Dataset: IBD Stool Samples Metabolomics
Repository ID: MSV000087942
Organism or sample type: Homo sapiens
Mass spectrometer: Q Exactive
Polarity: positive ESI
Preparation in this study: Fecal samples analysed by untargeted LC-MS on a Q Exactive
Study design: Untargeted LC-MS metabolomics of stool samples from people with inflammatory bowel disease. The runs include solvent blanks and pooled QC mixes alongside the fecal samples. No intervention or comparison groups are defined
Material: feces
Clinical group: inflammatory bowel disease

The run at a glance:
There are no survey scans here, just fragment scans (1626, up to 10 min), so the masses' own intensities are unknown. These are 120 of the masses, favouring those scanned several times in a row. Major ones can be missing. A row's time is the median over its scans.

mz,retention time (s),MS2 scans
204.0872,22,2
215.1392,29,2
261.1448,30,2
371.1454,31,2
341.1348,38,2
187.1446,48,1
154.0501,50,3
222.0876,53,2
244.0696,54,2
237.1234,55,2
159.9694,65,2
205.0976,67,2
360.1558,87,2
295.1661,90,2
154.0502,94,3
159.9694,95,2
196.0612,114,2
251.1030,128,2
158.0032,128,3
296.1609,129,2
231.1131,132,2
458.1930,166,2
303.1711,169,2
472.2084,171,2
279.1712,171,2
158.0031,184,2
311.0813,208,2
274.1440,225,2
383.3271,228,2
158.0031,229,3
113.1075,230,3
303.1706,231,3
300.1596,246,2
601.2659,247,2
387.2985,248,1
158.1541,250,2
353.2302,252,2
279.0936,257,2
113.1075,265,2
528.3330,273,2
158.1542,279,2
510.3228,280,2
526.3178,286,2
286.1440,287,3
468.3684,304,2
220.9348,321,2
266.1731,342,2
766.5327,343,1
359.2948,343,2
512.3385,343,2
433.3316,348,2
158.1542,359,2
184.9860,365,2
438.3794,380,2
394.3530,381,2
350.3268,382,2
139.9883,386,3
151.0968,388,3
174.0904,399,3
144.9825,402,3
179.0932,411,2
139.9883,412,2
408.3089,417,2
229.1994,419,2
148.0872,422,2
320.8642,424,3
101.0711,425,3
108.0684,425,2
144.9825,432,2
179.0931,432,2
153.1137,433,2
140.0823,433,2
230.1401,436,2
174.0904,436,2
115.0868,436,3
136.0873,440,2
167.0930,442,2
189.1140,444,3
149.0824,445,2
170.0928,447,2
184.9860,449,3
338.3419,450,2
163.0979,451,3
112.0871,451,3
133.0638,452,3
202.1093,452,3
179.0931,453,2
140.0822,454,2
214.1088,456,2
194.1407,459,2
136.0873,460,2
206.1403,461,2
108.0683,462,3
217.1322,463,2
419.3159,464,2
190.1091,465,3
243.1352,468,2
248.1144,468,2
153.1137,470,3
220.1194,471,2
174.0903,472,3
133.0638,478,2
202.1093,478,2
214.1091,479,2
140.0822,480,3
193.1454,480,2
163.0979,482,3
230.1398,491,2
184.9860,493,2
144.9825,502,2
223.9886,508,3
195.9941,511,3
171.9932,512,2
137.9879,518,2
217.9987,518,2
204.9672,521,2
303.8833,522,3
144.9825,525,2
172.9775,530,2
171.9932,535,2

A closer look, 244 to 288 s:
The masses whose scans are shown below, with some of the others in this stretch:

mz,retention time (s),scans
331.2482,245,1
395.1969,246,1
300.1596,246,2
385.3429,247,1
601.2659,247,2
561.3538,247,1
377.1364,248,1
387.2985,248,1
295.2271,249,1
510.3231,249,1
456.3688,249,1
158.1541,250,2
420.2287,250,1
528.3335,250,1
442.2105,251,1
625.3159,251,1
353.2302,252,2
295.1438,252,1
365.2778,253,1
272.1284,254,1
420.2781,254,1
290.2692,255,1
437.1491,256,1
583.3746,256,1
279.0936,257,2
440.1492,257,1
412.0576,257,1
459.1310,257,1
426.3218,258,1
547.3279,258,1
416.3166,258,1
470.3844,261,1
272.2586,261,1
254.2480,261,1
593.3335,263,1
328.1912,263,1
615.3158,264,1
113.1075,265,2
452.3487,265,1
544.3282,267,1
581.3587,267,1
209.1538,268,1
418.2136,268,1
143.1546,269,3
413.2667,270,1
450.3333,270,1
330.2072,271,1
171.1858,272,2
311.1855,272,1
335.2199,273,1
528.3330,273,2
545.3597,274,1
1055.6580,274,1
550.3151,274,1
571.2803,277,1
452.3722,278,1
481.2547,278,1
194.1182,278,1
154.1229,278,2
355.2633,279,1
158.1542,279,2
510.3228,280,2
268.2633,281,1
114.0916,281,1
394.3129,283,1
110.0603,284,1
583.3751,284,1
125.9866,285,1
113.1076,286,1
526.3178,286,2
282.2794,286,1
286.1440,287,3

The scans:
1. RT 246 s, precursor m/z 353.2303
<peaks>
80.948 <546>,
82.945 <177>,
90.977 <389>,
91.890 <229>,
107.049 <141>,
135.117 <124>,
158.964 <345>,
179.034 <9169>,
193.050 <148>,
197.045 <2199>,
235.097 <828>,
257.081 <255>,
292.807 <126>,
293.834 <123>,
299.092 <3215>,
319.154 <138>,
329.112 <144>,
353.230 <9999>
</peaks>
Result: Best ion formula, uncertain: C18H34NaO5+.

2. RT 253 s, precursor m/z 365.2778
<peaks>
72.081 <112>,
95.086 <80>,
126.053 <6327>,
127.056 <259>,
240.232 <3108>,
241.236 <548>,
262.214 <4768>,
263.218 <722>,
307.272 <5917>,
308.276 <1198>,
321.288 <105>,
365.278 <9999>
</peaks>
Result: Lauramidopropyl betaine, CCCCCCCCCCCC(=O)NCCC[N+](C)(C)CC(=O)[O-] or a close isomer (C19H38N2O3, [M+Na]+). Confidence 0.93. Class: Carboxylic acids and derivatives.
Peak formulas, by exact mass: m/z 126.053 C4H9NNaO2+ | m/z 240.232 C15H30NO+ (C4H8NNaO2 lost) | m/z 262.214 C15H29NNaO+ (C4H9NO2 lost) | m/z 307.272 C17H36N2NaO+ (C2H2O2 lost) | m/z 365.278 C19H38N2NaO3+ precursor

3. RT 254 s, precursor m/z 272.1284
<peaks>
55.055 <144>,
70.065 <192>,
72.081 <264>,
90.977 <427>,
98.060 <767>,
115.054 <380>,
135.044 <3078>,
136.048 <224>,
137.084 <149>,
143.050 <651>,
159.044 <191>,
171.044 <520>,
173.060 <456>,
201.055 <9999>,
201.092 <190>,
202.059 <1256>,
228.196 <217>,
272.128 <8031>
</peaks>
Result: Level 3: C16H17NO3 | [M+H]+ | Piperyline or isomer | c12ccc(C=CC=CC(=O)N3CCCC3)cc1OCO2.
Peak formulas, by exact mass: m/z 98.060 C5H8NO+ (C11H10O2 lost) | m/z 115.054 C9H7+ (C7H11NO3 lost) | m/z 135.044 C8H7O2+ (C8H11NO lost) | m/z 143.050 C10H7O+ (C6H11NO2 lost) | m/z 159.044 C10H7O2+ (C6H11NO lost) | m/z 171.044 C11H7O2+ (C5H11NO lost) | m/z 173.060 C11H9O2+ (C5H9NO lost) | m/z 201.055 C12H9O3+ (C4H9N lost) | m/z 272.128 C16H18NO3+ precursor

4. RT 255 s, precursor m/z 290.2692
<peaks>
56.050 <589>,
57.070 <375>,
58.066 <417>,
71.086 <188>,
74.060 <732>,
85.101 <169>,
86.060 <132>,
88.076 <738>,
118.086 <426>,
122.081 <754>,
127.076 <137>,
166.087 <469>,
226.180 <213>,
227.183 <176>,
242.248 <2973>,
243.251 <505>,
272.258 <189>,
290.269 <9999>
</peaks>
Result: Composition C16H36NO3+; not identified further. Confidence 0.99. Class: Organonitrogen compounds.
Peak formulas, by exact mass: m/z 56.050 C3H6N+ | m/z 57.070 C4H9+ | m/z 58.066 C3H8N+ | m/z 71.086 C5H11+ | m/z 74.060 C3H8NO+ | m/z 85.101 C6H13+ | m/z 86.060 C4H8NO+ | m/z 88.076 C4H10NO+ | m/z 118.086 C5H12NO2+ (C11H24O lost) | m/z 122.081 C4H12NO3+ (C12H24 lost) | m/z 127.076 C7H11O2+ | m/z 242.248 C15H32NO+ (CH4O2 lost) | m/z 272.258 C16H34NO2+ (H2O lost) | m/z 290.269 C16H36NO3+ precursor

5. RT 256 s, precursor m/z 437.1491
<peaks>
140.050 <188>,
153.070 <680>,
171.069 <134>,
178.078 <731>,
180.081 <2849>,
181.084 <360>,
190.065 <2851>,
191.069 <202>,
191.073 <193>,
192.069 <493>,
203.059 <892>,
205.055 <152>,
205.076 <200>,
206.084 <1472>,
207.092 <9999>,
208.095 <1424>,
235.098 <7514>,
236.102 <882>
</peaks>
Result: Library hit: Losartan carboxylic acid; C22H21ClN6O2; [M+H]+; CCCCc1nc(Cl)c(C(=O)O)n1Cc1ccc(-c2ccccc2-c2nn[nH]n2)cc1.
Peak formulas, by exact mass: m/z 140.050 C10H6N+ | m/z 153.070 C12H9+ | m/z 171.069 C8H12ClN2+ | m/z 180.081 C13H10N+ | m/z 190.065 C14H8N+ | m/z 203.059 C8H12ClN2O2+ | m/z 205.076 C14H9N2+ | m/z 206.084 C14H10N2+• | m/z 207.092 C14H11N2+ | m/z 235.098 C14H11N4+

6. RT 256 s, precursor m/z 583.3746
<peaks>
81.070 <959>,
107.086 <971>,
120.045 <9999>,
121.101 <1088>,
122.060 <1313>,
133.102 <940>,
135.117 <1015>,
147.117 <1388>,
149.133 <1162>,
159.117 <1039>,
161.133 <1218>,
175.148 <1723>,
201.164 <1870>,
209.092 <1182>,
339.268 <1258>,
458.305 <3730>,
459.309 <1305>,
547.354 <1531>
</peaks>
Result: C34H51N2O6+; most likely C34H50N2O6 as [M+H]+. No structure assigned. Confidence 0.98. Class: Steroids and steroid derivatives.
Peak formulas, by exact mass: m/z 81.070 C6H9+ | m/z 107.086 C8H11+ | m/z 120.045 C7H6NO+ | m/z 121.101 C9H13+ | m/z 122.060 C7H8NO+ | m/z 133.102 C10H13+ | m/z 135.117 C10H15+ | m/z 147.117 C11H15+ | m/z 149.133 C11H17+ | m/z 159.117 C12H15+ | m/z 161.133 C12H17+ | m/z 175.148 C13H19+ | m/z 201.164 C15H21+ | m/z 209.092 C10H13N2O3+ | m/z 339.268 C24H35O+ | m/z 458.305 C31H40NO2+ | m/z 547.354 C34H47N2O4+ (2 H2O lost)

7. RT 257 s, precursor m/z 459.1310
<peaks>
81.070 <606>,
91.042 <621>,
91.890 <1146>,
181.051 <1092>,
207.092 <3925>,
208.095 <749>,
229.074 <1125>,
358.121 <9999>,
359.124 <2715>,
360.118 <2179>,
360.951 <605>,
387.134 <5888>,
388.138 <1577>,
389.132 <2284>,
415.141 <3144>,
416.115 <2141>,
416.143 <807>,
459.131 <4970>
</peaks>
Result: Elutes with scan 5, and the two masses fit one molecule, C22H21ClN6O2, as [M+H]+ there and [M+Na]+ here. Best structure, with high confidence: Losartan carboxylic acid, CCCCc1nc(Cl)c(C(=O)O)n1Cc1ccc(-c2ccccc2-c2nn[nH]n2)cc1 (C22H21ClN6O2, [M+Na]+). Confidence 0.97.
Candidates for C22H21ClN6O2 [M+Na]+, with the chance of each: Losartan carboxylic acid, CCCCc1nc(Cl)c(C(=O)O)n1Cc1ccc(-c2ccccc2-c2nn[nH]n2)cc1: 0.97 | none of these: 0.03
Peak formulas, by exact mass: m/z 81.070 C6H9+ | m/z 415.141 C21H21ClN6Na+ (CO2 lost) | m/z 459.131 C22H21ClN6NaO2+ precursor

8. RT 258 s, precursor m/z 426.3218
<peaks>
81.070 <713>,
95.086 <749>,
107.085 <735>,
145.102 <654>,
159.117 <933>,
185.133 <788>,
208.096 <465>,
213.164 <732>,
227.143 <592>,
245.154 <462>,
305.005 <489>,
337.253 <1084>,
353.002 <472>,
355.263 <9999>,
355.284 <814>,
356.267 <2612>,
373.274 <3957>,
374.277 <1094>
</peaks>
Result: [M+NH4]+ of C24H40O5. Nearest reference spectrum cholic acid, OC1CC2C(C(O)CC3CC(O)CCC32C)C2CCC(C(C)CCC(=O)O)C12C; the fit is partial, so an isomer is as likely. Class: Lipids and lipid-like molecules / Steroids and steroid derivatives.
Peak formulas, by exact mass: m/z 81.070 C6H9+ | m/z 95.086 C7H11+ | m/z 107.085 C8H11+ | m/z 145.102 C11H13+ | m/z 159.117 C12H15+ | m/z 185.133 C14H17+ | m/z 213.164 C16H21+ | m/z 227.143 C16H19O+ | m/z 337.253 C24H33O+ | m/z 355.263 C24H35O2+ | m/z 373.274 C24H37O3+ (2 H2O + NH3 lost)

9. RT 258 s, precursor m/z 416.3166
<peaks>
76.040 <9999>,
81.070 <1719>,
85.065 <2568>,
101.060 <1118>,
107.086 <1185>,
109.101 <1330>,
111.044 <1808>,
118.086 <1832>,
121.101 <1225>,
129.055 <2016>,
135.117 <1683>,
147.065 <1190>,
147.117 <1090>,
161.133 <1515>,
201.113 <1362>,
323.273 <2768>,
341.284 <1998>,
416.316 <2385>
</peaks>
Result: Composition C26H42NO3+; not identified further. Confidence 1.00. Class: Steroids and steroid derivatives.
Peak formulas, by exact mass: m/z 76.040 C2H6NO2+ | m/z 81.070 C6H9+ | m/z 85.065 C5H9O+ | m/z 101.060 C5H9O2+ | m/z 107.086 C8H11+ | m/z 109.101 C8H13+ | m/z 111.044 C6H7O2+ | m/z 118.086 C5H12NO2+ | m/z 121.101 C9H13+ | m/z 129.055 C6H9O3+ | m/z 135.117 C10H15+ | m/z 147.117 C11H15+ | m/z 161.133 C12H17+ | m/z 323.273 C24H35+ (C2H7NO3 lost) | m/z 341.284 C24H37O+ (C2H5NO2 lost) | m/z 416.316 C26H42NO3+ precursor

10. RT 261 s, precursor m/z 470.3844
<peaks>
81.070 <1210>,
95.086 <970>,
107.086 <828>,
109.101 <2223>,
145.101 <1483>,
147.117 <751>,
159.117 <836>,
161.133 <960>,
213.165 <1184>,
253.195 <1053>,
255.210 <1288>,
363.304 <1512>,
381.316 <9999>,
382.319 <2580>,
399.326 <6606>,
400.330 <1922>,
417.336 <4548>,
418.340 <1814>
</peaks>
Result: C27H52NO5+; most likely C27H48O5 as [M+NH4]+. No structure assigned. Confidence 0.99. Class: Steroids and steroid derivatives.
Candidates for C27H48O5 [M+NH4]+, with the chance of each: 5beta-Bufol, CC(CCCC(C)(O)CO)C1CCC2C3C(O)CC4CC(O)CCC4(C)C3CC(O)C12C: 0.14 | 5b-Cholestane-3a,7a,12a,24,25-pentol, CC(CCC(O)C(C)(C)O)C1CCC2C3C(O)CC4CC(O)CCC4(C)C3CC(O)C12C: 0.08 | 5b-Cholestane-3a,7a,12a,23R,25-pentol, CC(CC(O)CC(C)(C)O)C1CCC2C3C(O)CC4CC(O)CCC4(C)C3CC(O)C12C: 0.05 | 5beta-cholestane-3alpha,7alpha,12alpha,24,26-pentol, CC(CO)C(O)CCC(C)C1CCC2C3C(O)CC4CC(O)CCC4(C)C3CC(O)C12C: 0.04 | none of these: 0.69
Peak formulas, by exact mass: m/z 81.070 C6H9+ | m/z 95.086 C7H11+ | m/z 107.086 C8H11+ | m/z 109.101 C8H13+ | m/z 145.101 C11H13+ | m/z 147.117 C11H15+ | m/z 159.117 C12H15+ | m/z 161.133 C12H17+ | m/z 213.165 C16H21+ | m/z 253.195 C19H25+ | m/z 255.210 C19H27+ | m/z 381.316 C27H41O+ | m/z 399.326 C27H43O2+ | m/z 417.336 C27H45O3+ (2 H2O + NH3 lost)

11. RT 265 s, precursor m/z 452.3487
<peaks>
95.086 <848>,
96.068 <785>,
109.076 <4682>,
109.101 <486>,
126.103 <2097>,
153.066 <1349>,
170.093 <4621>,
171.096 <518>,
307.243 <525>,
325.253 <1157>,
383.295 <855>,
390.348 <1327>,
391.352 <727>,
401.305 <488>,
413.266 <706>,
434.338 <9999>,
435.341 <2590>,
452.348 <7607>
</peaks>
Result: C25H46N3O4+; most likely C25H45N3O4 as [M+H]+. No structure assigned. Confidence 0.95. Class: Carboxylic acids and derivatives.
Candidates for C25H45N3O4 [M+H]+, with the chance of each: CCCCCCC(O)CCCCCCCCCCC(=O)NC(Cc1cncn1C)C(=O)O (in silico): 0.15 | CCCCCCCCCCCCCCCC(O)CC(=O)NC(Cc1cncn1C)C(=O)O (in silico): 0.09 | none of these: 0.76
Peak formulas, by exact mass: m/z 95.086 C7H11+ | m/z 109.076 C6H9N2+ | m/z 109.101 C8H13+ | m/z 126.103 C6H12N3+ | m/z 153.066 C7H9N2O2+ | m/z 170.093 C7H12N3O2+ | m/z 307.243 C23H31+ | m/z 325.253 C23H33O+ | m/z 390.348 C24H44N3O+ (CH2O3 lost) | m/z 434.338 C25H44N3O3+ (H2O lost) | m/z 452.348 C25H46N3O4+ precursor

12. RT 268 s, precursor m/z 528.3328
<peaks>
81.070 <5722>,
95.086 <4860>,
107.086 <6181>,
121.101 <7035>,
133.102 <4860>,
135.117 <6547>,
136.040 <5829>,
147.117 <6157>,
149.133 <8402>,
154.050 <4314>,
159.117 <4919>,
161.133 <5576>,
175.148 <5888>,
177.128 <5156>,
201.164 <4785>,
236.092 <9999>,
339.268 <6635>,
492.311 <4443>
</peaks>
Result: Composition C31H46NO6+; not identified further. Confidence 0.94. Class: Steroids and steroid derivatives.
Peak formulas, by exact mass: m/z 81.070 C6H9+ | m/z 95.086 C7H11+ | m/z 107.086 C8H11+ | m/z 121.101 C9H13+ | m/z 133.102 C10H13+ | m/z 135.117 C10H15+ | m/z 136.040 C7H6NO2+ | m/z 147.117 C11H15+ | m/z 149.133 C11H17+ | m/z 154.050 C7H8NO3+ | m/z 159.117 C12H15+ | m/z 161.133 C12H17+ | m/z 175.148 C13H19+ | m/z 177.128 C12H17O+ | m/z 201.164 C15H21+ | m/z 236.092 C12H14NO4+ | m/z 339.268 C24H35O+ (C7H11NO5 lost) | m/z 492.311 C31H42NO4+ (2 H2O lost)

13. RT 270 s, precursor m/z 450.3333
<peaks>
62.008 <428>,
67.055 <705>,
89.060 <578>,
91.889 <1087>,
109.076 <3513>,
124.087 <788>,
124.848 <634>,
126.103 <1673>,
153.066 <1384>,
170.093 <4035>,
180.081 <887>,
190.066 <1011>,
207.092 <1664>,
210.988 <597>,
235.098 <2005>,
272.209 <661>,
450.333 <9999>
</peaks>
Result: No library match. No formula scored well. Low-mass fragments fit 170.093 C7H12N3O2+, 153.066 C7H9N2O2+, 126.103 C6H12N3+, 124.087 C6H10N3+, 109.076 C6H9N2+, 89.060 C4H9O2+, 67.055 C5H7+.

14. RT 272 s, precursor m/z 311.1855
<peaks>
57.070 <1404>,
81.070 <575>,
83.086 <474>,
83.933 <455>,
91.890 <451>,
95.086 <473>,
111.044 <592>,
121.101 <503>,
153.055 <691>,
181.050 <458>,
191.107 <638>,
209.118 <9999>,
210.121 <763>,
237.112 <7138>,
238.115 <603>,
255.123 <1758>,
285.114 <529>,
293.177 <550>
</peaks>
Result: Composition C17H27O5+; not identified further. Confidence 0.99.
Peak formulas, by exact mass: m/z 57.070 C4H9+ | m/z 81.070 C6H9+ | m/z 83.086 C6H11+ | m/z 95.086 C7H11+ | m/z 111.044 C6H7O2+ | m/z 121.101 C9H13+ (C8H14O5 lost) | m/z 153.055 C8H9O3+ (C9H18O2 lost) | m/z 181.050 C9H9O4+ (C8H18O lost) | m/z 191.107 C12H15O2+ (C5H12O3 lost) | m/z 209.118 C12H17O3+ (C5H10O2 lost) | m/z 237.112 C13H17O4+ (C4H10O lost) | m/z 255.123 C13H19O5+ (C4H8 lost)

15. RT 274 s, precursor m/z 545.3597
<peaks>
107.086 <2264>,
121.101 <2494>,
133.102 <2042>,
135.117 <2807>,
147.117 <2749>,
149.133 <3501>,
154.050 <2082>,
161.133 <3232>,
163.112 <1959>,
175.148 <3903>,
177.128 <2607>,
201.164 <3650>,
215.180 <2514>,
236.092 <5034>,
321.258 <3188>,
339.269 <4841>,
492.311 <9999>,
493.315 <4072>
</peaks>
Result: Tentatively CC(CCC(=O)Nc1ccc(O)c(C(=O)O)c1)C1CCC2C3C(O)CC4CC(O)CCC4(C)C3CCC12C or a related isomer (C31H45NO6, [M+NH4]+). Confidence 0.51. Class: Steroids and steroid derivatives.
Candidates for C31H45NO6 [M+NH4]+, with the chance of each: CC(CCC(=O)Nc1ccc(O)c(C(=O)O)c1)C1CCC2C3C(O)CC4CC(O)CCC4(C)C3CCC12C: 0.39 | none of these: 0.61
Peak formulas, by exact mass: m/z 107.086 C8H11+ | m/z 121.101 C9H13+ | m/z 133.102 C10H13+ | m/z 135.117 C10H15+ | m/z 147.117 C11H15+ | m/z 149.133 C11H17+ | m/z 154.050 C7H8NO3+ | m/z 161.133 C12H17+ | m/z 163.112 C11H15O+ | m/z 175.148 C13H19+ | m/z 177.128 C12H17O+ | m/z 201.164 C15H21+ | m/z 215.180 C16H23+ | m/z 236.092 C12H14NO4+ | m/z 321.258 C24H33+ | m/z 339.269 C24H35O+ | m/z 492.311 C31H42NO4+ (2 H2O + NH3 lost)

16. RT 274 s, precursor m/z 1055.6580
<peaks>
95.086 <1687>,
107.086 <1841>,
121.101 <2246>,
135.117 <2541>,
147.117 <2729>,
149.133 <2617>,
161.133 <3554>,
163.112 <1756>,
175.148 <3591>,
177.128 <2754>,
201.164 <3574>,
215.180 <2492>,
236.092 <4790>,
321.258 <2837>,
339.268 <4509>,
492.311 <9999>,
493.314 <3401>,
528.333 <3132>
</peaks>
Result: Appears at about the same time as scan 15, and the two masses fit one molecule, C31H45NO6, as [M+NH4]+ there and [2M+H]+ here. That would make the ion C62H91N2O12+.
Candidates for C31H45NO6 [2M+H]+, with the chance of each: CC(CCC(=O)Nc1ccc(O)c(C(=O)O)c1)C1CCC2C3CCC4CC(O)CCC4(C)C3CC(O)C12C (in silico): 0.12 | CC(CCC(=O)Nc1ccc(O)c(C(=O)O)c1)C1CCC2C3C(O)CC4CC(O)CCC4(C)C3CCC12C: 0.06 | CC(CCC(=O)c1ccc(O)c(C(=O)O)c1N)C1CCC2C3C(O)CC4CC(O)CCC4(C)C3CCC12C: 0.04 | none of these: 0.78
Peak formulas, by exact mass: m/z 95.086 C7H11+ | m/z 107.086 C8H11+ | m/z 121.101 C9H13+ | m/z 135.117 C10H15+ | m/z 147.117 C11H15+ | m/z 149.133 C11H17+ | m/z 161.133 C12H17+ | m/z 163.112 C11H15O+ | m/z 175.148 C13H19+ | m/z 177.128 C12H17O+ | m/z 201.164 C15H21+ | m/z 215.180 C16H23+ | m/z 236.092 C12H14NO4+ | m/z 321.258 C24H33+ | m/z 339.268 C24H35O+ | m/z 492.311 C31H42NO4+

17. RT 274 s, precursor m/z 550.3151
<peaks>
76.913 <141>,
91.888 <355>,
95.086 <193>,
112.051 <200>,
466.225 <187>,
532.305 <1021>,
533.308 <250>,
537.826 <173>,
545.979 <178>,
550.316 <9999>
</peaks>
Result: Appears at about the same time as scan 15, and the two masses fit one molecule, C31H45NO6, as [M+NH4]+ there and [M+Na]+ here. That would make the ion C31H45NNaO6+.

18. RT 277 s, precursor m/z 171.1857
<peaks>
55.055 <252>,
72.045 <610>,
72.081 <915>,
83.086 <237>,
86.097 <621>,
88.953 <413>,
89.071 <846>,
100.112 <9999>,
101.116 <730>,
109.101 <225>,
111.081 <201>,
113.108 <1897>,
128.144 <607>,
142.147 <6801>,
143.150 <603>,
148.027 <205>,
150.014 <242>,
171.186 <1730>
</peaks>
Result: C10H23N2+; most likely C10H22N2 as [M+H]+. No structure assigned. Confidence 0.89.
Candidates for C10H22N2 [M+H]+, with the chance of each: N,N,N',N'-tetraethylethene-1,2-diamine, CCN(C=CN(CC)CC)CC: 0.17 | none of these: 0.83
Peak formulas, by exact mass: m/z 72.081 C4H10N+ (C6H13N lost) | m/z 86.097 C5H12N+ (C5H11N lost) | m/z 100.112 C6H14N+ (C4H9N lost) | m/z 113.108 C6H13N2+ (C4H10 lost) | m/z 128.144 C8H18N+ (C2H5N lost) | m/z 171.186 C10H23N2+ precursor

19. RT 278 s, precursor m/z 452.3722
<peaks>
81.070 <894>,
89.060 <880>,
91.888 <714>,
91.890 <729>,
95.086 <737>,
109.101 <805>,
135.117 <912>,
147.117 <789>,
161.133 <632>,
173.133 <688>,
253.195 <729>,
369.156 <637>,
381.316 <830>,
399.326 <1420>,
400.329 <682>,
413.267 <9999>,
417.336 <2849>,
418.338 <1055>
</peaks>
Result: Best ion formula, uncertain: C27H50NO4+. Some main peaks are unassigned, so the spectrum may be mixed.

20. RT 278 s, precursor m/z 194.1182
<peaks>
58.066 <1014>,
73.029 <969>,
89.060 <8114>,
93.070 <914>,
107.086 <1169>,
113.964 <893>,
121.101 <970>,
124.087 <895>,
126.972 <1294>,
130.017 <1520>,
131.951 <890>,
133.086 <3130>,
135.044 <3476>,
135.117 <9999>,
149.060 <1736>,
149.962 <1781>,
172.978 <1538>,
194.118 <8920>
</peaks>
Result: Best ion formula, uncertain: C11H16NO2+. This scan alone may not settle the call. Confidence 0.78.
Candidates, with the chance of each: (3-carboxyphenyl)methyl-trimethylazanium, C[N+](C)(C)Cc1cccc(C(=O)O)c1 as [M]+: 0.24 | (4-carboxyphenyl)methyl-trimethylazanium, C[N+](C)(C)Cc1ccc(C(=O)O)cc1 as [M]+: 0.13 | 1,3-Benzodioxolylbutanamine, CCC(N)Cc1ccc2c(c1)OCO2 as [M+H]+: 0.05 | none of these: 0.58
Peak formulas, by exact mass: m/z 58.066 C3H8N+ (C8H8O2 lost) | m/z 73.029 C3H5O2+ (C8H11N lost) | m/z 93.070 C7H9+ (C4H7NO2 lost) | m/z 107.086 C8H11+ (C3H5NO2 lost) | m/z 121.101 C9H13+ (C2H3NO2 lost) | m/z 135.044 C8H7O2+ (C3H9N lost) | m/z 135.117 C10H15+ (CHNO2 lost) | m/z 149.060 C9H9O2+ (C2H7N lost) | m/z 194.118 C11H16NO2+ precursor

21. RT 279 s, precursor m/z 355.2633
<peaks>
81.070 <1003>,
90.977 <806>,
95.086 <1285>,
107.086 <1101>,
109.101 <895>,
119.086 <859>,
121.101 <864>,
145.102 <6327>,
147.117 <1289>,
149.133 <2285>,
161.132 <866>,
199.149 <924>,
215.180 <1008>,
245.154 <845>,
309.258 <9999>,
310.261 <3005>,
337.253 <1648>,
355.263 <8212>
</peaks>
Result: [M+H-2H2O]+ of C24H38O4, probably 12-Ketolithocholic acid, CC(CCC(=O)O)C1CCC2C3CCC4CC(O)CCC4(C)C3CC(=O)C12C. Confidence 0.71. Class: Steroids and steroid derivatives.
Candidates for C24H38O4 [M+H-2H2O]+, with the chance of each: 12-Ketolithocholic acid, CC(CCC(=O)O)C1CCC2C3CCC4CC(O)CCC4(C)C3CC(=O)C12C: 0.71 | none of these: 0.29
Peak formulas, by exact mass: m/z 81.070 C6H9+ | m/z 95.086 C7H11+ | m/z 107.086 C8H11+ | m/z 109.101 C8H13+ | m/z 119.086 C9H11+ | m/z 121.101 C9H13+ | m/z 145.102 C11H13+ | m/z 147.117 C11H15+ | m/z 149.133 C11H17+ | m/z 161.132 C12H17+ (C12H18O2 lost) | m/z 199.149 C15H19+ (C9H16O2 lost) | m/z 215.180 C16H23+ (C8H12O2 lost) | m/z 245.154 C16H21O2+ (C8H14 lost) | m/z 309.258 C23H33+ (CH2O2 lost) | m/z 337.253 C24H33O+ (H2O lost) | m/z 355.263 C24H35O2+ precursor

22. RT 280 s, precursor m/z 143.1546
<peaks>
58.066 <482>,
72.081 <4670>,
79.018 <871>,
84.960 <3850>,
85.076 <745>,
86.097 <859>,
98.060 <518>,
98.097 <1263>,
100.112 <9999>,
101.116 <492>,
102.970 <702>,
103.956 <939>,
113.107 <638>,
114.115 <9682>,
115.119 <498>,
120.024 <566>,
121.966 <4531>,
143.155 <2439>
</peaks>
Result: C8H19N2+; most likely C8H18N2 as [M+H]+. No structure assigned. Confidence 0.73.
Peak formulas, by exact mass: m/z 58.066 C3H8N+ (C5H11N lost) | m/z 72.081 C4H10N+ (C4H9N lost) | m/z 85.076 C4H9N2+ (C4H10 lost) | m/z 86.097 C5H12N+ (C3H7N lost) | m/z 98.097 C6H12N+ (C2H7N lost) | m/z 100.112 C6H14N+ (C2H5N lost) | m/z 113.107 C6H13N2+ (C2H6 lost) | m/z 143.155 C8H19N2+ precursor

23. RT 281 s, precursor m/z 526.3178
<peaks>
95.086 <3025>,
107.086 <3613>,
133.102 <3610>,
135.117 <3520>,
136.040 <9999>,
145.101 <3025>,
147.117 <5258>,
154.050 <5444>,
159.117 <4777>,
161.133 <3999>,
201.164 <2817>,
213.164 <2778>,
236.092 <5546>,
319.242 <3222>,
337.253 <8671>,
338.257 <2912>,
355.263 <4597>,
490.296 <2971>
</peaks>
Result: Best ion formula, uncertain: C31H44NO6+. Confidence 0.80.
Peak formulas, by exact mass: m/z 95.086 C7H11+ | m/z 107.086 C8H11+ | m/z 133.102 C10H13+ | m/z 135.117 C10H15+ | m/z 136.040 C7H6NO2+ | m/z 145.101 C11H13+ | m/z 147.117 C11H15+ | m/z 154.050 C7H8NO3+ | m/z 159.117 C12H15+ | m/z 161.133 C12H17+ | m/z 201.164 C15H21+ | m/z 213.164 C16H21+ | m/z 236.092 C12H14NO4+ | m/z 319.242 C24H31+ | m/z 337.253 C24H33O+ (C7H11NO5 lost) | m/z 355.263 C24H35O2+ (C7H9NO4 lost) | m/z 490.296 C31H40NO4+ (2 H2O lost)

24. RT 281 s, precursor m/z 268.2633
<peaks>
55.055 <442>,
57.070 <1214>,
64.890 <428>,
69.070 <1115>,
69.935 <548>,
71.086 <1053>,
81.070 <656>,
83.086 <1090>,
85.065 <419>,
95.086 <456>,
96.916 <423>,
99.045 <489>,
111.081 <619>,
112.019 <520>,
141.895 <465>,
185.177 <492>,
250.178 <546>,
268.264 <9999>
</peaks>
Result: Best ion formula, uncertain: C17H34NO+. Confidence 0.74.
Peak formulas, by exact mass: m/z 55.055 C4H7+ | m/z 57.070 C4H9+ | m/z 69.070 C5H9+ (C12H25NO lost) | m/z 71.086 C5H11+ (C12H23NO lost) | m/z 81.070 C6H9+ (C11H25NO lost) | m/z 83.086 C6H11+ (C11H23NO lost) | m/z 85.065 C5H9O+ (C12H25N lost) | m/z 95.086 C7H11+ (C10H23NO lost) | m/z 111.081 C7H11O+ (C10H23N lost) | m/z 268.264 C17H34NO+ precursor

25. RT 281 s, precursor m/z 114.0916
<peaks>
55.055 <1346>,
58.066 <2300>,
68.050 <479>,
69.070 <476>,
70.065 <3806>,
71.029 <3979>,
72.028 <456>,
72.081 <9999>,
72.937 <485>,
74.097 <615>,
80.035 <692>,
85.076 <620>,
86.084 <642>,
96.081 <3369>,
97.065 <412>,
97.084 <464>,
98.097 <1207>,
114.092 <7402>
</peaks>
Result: C6H12NO+; most likely C6H11NO as [M+H]+. No structure assigned. Confidence 0.87.
Candidates for C6H11NO [M+H]+, with the chance of each: 3-iminohexan-2-one, CCCC(=N)C(C)=O: 0.08 | 2-Acetylpyrrolidine, CC(=O)C1CCCN1: 0.05 | 5-iminohexan-2-one, CC(=N)CCC(C)=O: 0.03 | none of these: 0.84
Peak formulas, by exact mass: m/z 55.055 C4H7+ (C2H5NO lost) | m/z 58.066 C3H8N+ (C3H4O lost) | m/z 68.050 C4H6N+ (C2H6O lost) | m/z 69.070 C5H9+ (CH3NO lost) | m/z 70.065 C4H8N+ (C2H4O lost) | m/z 72.081 C4H10N+ (C2H2O lost) | m/z 96.081 C6H10N+ (H2O lost) | m/z 97.065 C6H9O+ (NH3 lost) | m/z 114.092 C6H12NO+ precursor

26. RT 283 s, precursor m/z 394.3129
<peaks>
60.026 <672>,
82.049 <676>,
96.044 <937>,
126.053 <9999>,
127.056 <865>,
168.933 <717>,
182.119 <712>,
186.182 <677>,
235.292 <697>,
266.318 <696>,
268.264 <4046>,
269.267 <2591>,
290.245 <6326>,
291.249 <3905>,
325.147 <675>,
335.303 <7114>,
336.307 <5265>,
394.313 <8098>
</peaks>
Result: Tentatively Myristamidopropyl betaine, CCCCCCCCCCCCCC(=O)NCCC[N+](C)(C)CC(=O)[O-] or a related isomer (C21H42N2O3, [M+Na]+). What was isolated is the M+1 isotope of that ion. Confidence 0.52.

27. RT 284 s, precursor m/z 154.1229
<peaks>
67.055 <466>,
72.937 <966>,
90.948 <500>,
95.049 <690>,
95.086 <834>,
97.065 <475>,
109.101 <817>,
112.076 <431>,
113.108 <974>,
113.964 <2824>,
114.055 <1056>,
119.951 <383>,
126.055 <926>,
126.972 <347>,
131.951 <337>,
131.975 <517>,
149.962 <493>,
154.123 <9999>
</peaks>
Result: Composition C9H16NO+; not identified further. This scan alone may not settle the call.

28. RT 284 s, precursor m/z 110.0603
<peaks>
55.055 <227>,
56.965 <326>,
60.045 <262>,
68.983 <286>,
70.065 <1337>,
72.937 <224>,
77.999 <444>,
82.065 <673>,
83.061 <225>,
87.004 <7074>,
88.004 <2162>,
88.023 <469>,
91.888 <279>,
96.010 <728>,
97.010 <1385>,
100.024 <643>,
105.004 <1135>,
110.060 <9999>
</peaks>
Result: Best ion formula, uncertain: C6H8NO+. This spectrum alone may not be enough to confirm it. Some main peaks are unassigned, so the spectrum may be mixed.

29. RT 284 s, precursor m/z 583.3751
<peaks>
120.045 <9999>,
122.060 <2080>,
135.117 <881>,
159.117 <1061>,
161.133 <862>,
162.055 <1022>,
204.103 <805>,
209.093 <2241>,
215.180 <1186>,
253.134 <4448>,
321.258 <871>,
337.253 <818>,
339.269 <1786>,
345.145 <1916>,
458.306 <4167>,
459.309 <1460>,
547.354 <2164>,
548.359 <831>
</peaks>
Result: C34H51N2O6+; most likely C34H50N2O6 as [M+H]+. No structure assigned. Confidence 0.96. Class: Steroids and steroid derivatives.
Peak formulas, by exact mass: m/z 120.045 C7H6NO+ | m/z 122.060 C7H8NO+ | m/z 135.117 C10H15+ | m/z 159.117 C12H15+ | m/z 161.133 C12H17+ | m/z 162.055 C9H8NO2+ | m/z 204.103 C12H14NO2+ | m/z 209.093 C10H13N2O3+ | m/z 215.180 C16H23+ | m/z 253.134 C16H17N2O+ | m/z 321.258 C24H33+ | m/z 337.253 C24H33O+ | m/z 339.269 C24H35O+ | m/z 345.145 C18H21N2O5+ | m/z 458.306 C31H40NO2+ | m/z 547.354 C34H47N2O4+ (2 H2O lost)

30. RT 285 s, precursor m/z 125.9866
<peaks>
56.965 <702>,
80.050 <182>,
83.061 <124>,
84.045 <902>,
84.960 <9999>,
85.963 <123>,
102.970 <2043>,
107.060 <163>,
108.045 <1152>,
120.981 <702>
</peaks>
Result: Likely calcium adduct ion: CaC3H4NO2+. Confidence 0.65.

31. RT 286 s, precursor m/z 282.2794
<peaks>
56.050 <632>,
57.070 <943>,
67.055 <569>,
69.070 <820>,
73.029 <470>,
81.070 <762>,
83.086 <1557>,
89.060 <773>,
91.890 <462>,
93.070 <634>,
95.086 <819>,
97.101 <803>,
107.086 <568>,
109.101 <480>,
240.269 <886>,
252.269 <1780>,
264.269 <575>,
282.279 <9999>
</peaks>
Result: Tentatively 3-aminooctadec-4-ene-1,2-diol, CCCCCCCCCCCCCC=CC(N)C(O)CO or a related isomer (C18H37NO2, [M+H-H2O]+). This scan alone may not settle the call. Confidence 0.50.
Peak formulas, by exact mass: m/z 56.050 C3H6N+ | m/z 57.070 C4H9+ | m/z 67.055 C5H7+ | m/z 69.070 C5H9+ | m/z 81.070 C6H9+ | m/z 83.086 C6H11+ (C12H25NO lost) | m/z 93.070 C7H9+ | m/z 95.086 C7H11+ (C11H25NO lost) | m/z 97.101 C7H13+ (C11H23NO lost) | m/z 107.086 C8H11+ | m/z 109.101 C8H13+ (C10H23NO lost) | m/z 240.269 C16H34N+ (C2H2O lost) | m/z 252.269 C17H34N+ (CH2O lost) | m/z 264.269 C18H34N+ (H2O lost) | m/z 282.279 C18H36NO+ precursor

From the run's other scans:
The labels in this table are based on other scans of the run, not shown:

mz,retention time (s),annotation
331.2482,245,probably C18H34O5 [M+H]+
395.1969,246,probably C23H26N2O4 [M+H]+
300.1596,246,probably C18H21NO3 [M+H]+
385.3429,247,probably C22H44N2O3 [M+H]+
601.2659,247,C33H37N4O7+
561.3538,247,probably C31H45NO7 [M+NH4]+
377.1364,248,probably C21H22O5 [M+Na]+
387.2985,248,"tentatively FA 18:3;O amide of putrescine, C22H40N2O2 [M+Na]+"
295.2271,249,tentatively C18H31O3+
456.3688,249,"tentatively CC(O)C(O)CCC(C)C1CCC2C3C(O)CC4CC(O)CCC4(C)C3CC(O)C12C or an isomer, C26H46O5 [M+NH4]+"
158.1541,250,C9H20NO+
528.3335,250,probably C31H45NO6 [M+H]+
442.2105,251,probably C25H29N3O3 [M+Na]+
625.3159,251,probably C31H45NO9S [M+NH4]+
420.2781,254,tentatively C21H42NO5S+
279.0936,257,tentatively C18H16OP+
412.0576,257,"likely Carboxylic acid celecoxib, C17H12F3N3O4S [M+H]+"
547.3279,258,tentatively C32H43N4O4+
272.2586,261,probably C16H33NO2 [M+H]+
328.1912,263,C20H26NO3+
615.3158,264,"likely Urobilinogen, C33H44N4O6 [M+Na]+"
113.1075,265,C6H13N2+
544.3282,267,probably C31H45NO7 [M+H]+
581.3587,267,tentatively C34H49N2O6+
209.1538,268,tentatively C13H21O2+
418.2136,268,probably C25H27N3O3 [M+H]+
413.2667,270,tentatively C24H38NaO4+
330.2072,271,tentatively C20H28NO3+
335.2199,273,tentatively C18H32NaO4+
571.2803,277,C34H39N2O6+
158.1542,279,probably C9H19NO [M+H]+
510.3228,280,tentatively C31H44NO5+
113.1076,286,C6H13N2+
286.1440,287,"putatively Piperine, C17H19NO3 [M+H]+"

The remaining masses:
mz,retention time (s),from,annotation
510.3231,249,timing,probably [M+H-H2O]+ of the molecule that gives 528.3335 (C31H45NO6)
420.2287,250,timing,probably [M+H]+ of the molecule that gives 442.2105 (C25H29N3O3)
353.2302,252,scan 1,tentatively C18H34NaO5+
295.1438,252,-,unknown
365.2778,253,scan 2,"Lauramidopropyl betaine or an isomer, C19H38N2O3 [M+Na]+, usually a lab contaminant"
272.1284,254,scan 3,"tentatively Piperyline or an isomer, C16H17NO3 [M+H]+"
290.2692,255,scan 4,C16H36NO3+
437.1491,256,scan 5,"putatively Losartan carboxylic acid, C22H21ClN6O2 [M+H]+"
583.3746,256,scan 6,probably C34H50N2O6 [M+H]+
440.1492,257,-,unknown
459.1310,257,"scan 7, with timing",probably [M+Na]+ of the molecule that gives 437.1491 (putatively Losartan carboxylic acid)
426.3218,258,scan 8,"tentatively cholic acid or an isomer, C24H40O5 [M+NH4]+"
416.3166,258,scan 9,C26H42NO3+
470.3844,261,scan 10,probably C27H48O5 [M+NH4]+
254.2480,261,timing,probably [M+H-H2O]+ of the molecule that gives 272.2586 (C16H33NO2)
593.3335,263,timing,probably [M+H]+ of the molecule that gives 615.3158 (likely Urobilinogen)
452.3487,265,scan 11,probably C25H45N3O4 [M+H]+
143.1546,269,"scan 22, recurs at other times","probably C8H18N2 [M+H]+ (perhaps background, or a peak's tail)"
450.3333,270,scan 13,unknown
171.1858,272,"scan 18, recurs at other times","probably C10H22N2 [M+H]+ (perhaps background, or a peak's tail)"
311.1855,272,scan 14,C17H27O5+
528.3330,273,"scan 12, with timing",probably [M+H]+ of the molecule that gives 545.3597 (C31H45NO6)
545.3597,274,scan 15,"tentatively CC(CCC(=O)Nc1ccc(O)c(C(=O)O)c1)C1CCC2C3C(O)CC4CC(O)CCC4(C)C3CCC12C or an isomer, C31H45NO6 [M+NH4]+"
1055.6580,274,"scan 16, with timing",probably [2M+H]+ of the molecule that gives 545.3597 (C31H45NO6)
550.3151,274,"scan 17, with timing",probably [M+Na]+ of the molecule that gives 545.3597 (C31H45NO6)
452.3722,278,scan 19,tentatively C27H50NO4+ (the spectrum may be mixed)
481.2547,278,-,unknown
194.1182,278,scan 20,tentatively C11H16NO2+
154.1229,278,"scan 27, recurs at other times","probably C9H16NO+ (perhaps background, or a peak's tail)"
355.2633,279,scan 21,"likely 12-Ketolithocholic acid, C24H38O4 [M+H-2H2O]+"
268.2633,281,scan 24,tentatively C17H34NO+
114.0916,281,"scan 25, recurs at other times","probably C6H11NO [M+H]+ (perhaps background, or a peak's tail)"
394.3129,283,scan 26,perhaps an isotope peak of C21H42N2NaO3+
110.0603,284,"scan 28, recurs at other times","tentatively C6H8NO+ (the spectrum may be mixed) (perhaps background, or a peak's tail)"
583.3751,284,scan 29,probably C34H50N2O6 [M+H]+
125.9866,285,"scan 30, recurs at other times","probably a calcium adduct ion (perhaps background, or a peak's tail)"
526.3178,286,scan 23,tentatively C31H44NO6+
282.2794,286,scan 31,"tentatively 3-aminooctadec-4-ene-1,2-diol or an isomer, C18H37NO2 [M+H-H2O]+"

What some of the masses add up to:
- At 250 s, 2 masses probably come from one molecule, C31H45NO6: 528.3335 [M+H]+ and 510.3231 [M+H-H2O]+.
- At 251 s, 2 masses probably come from one molecule, C25H29N3O3: 442.2105 [M+Na]+ and 420.2287 [M+H]+.
- At 256 s, 2 masses probably come from one molecule, putatively Losartan carboxylic acid (C22H21ClN6O2): 437.1491 [M+H]+ and 459.1310 [M+Na]+.
- At 261 s, 2 masses probably come from one molecule, C16H33NO2: 272.2586 [M+H]+ and 254.2480 [M+H-H2O]+.
- At 264 s, 2 masses probably come from one molecule, likely Urobilinogen (C33H44N4O6): 615.3158 [M+Na]+ and 593.3335 [M+H]+.
- At 274 s, 4 masses probably come from one molecule, tentatively CC(CCC(=O)Nc1ccc(O)c(C(=O)O)c1)C1CCC2C3C(O)CC4CC(O)CCC4(C)C3CCC12C or an isomer (C31H45NO6): 545.3597 [M+NH4]+, 528.3330 [M+H]+, 550.3151 [M+Na]+ and 1055.6580 [2M+H]+.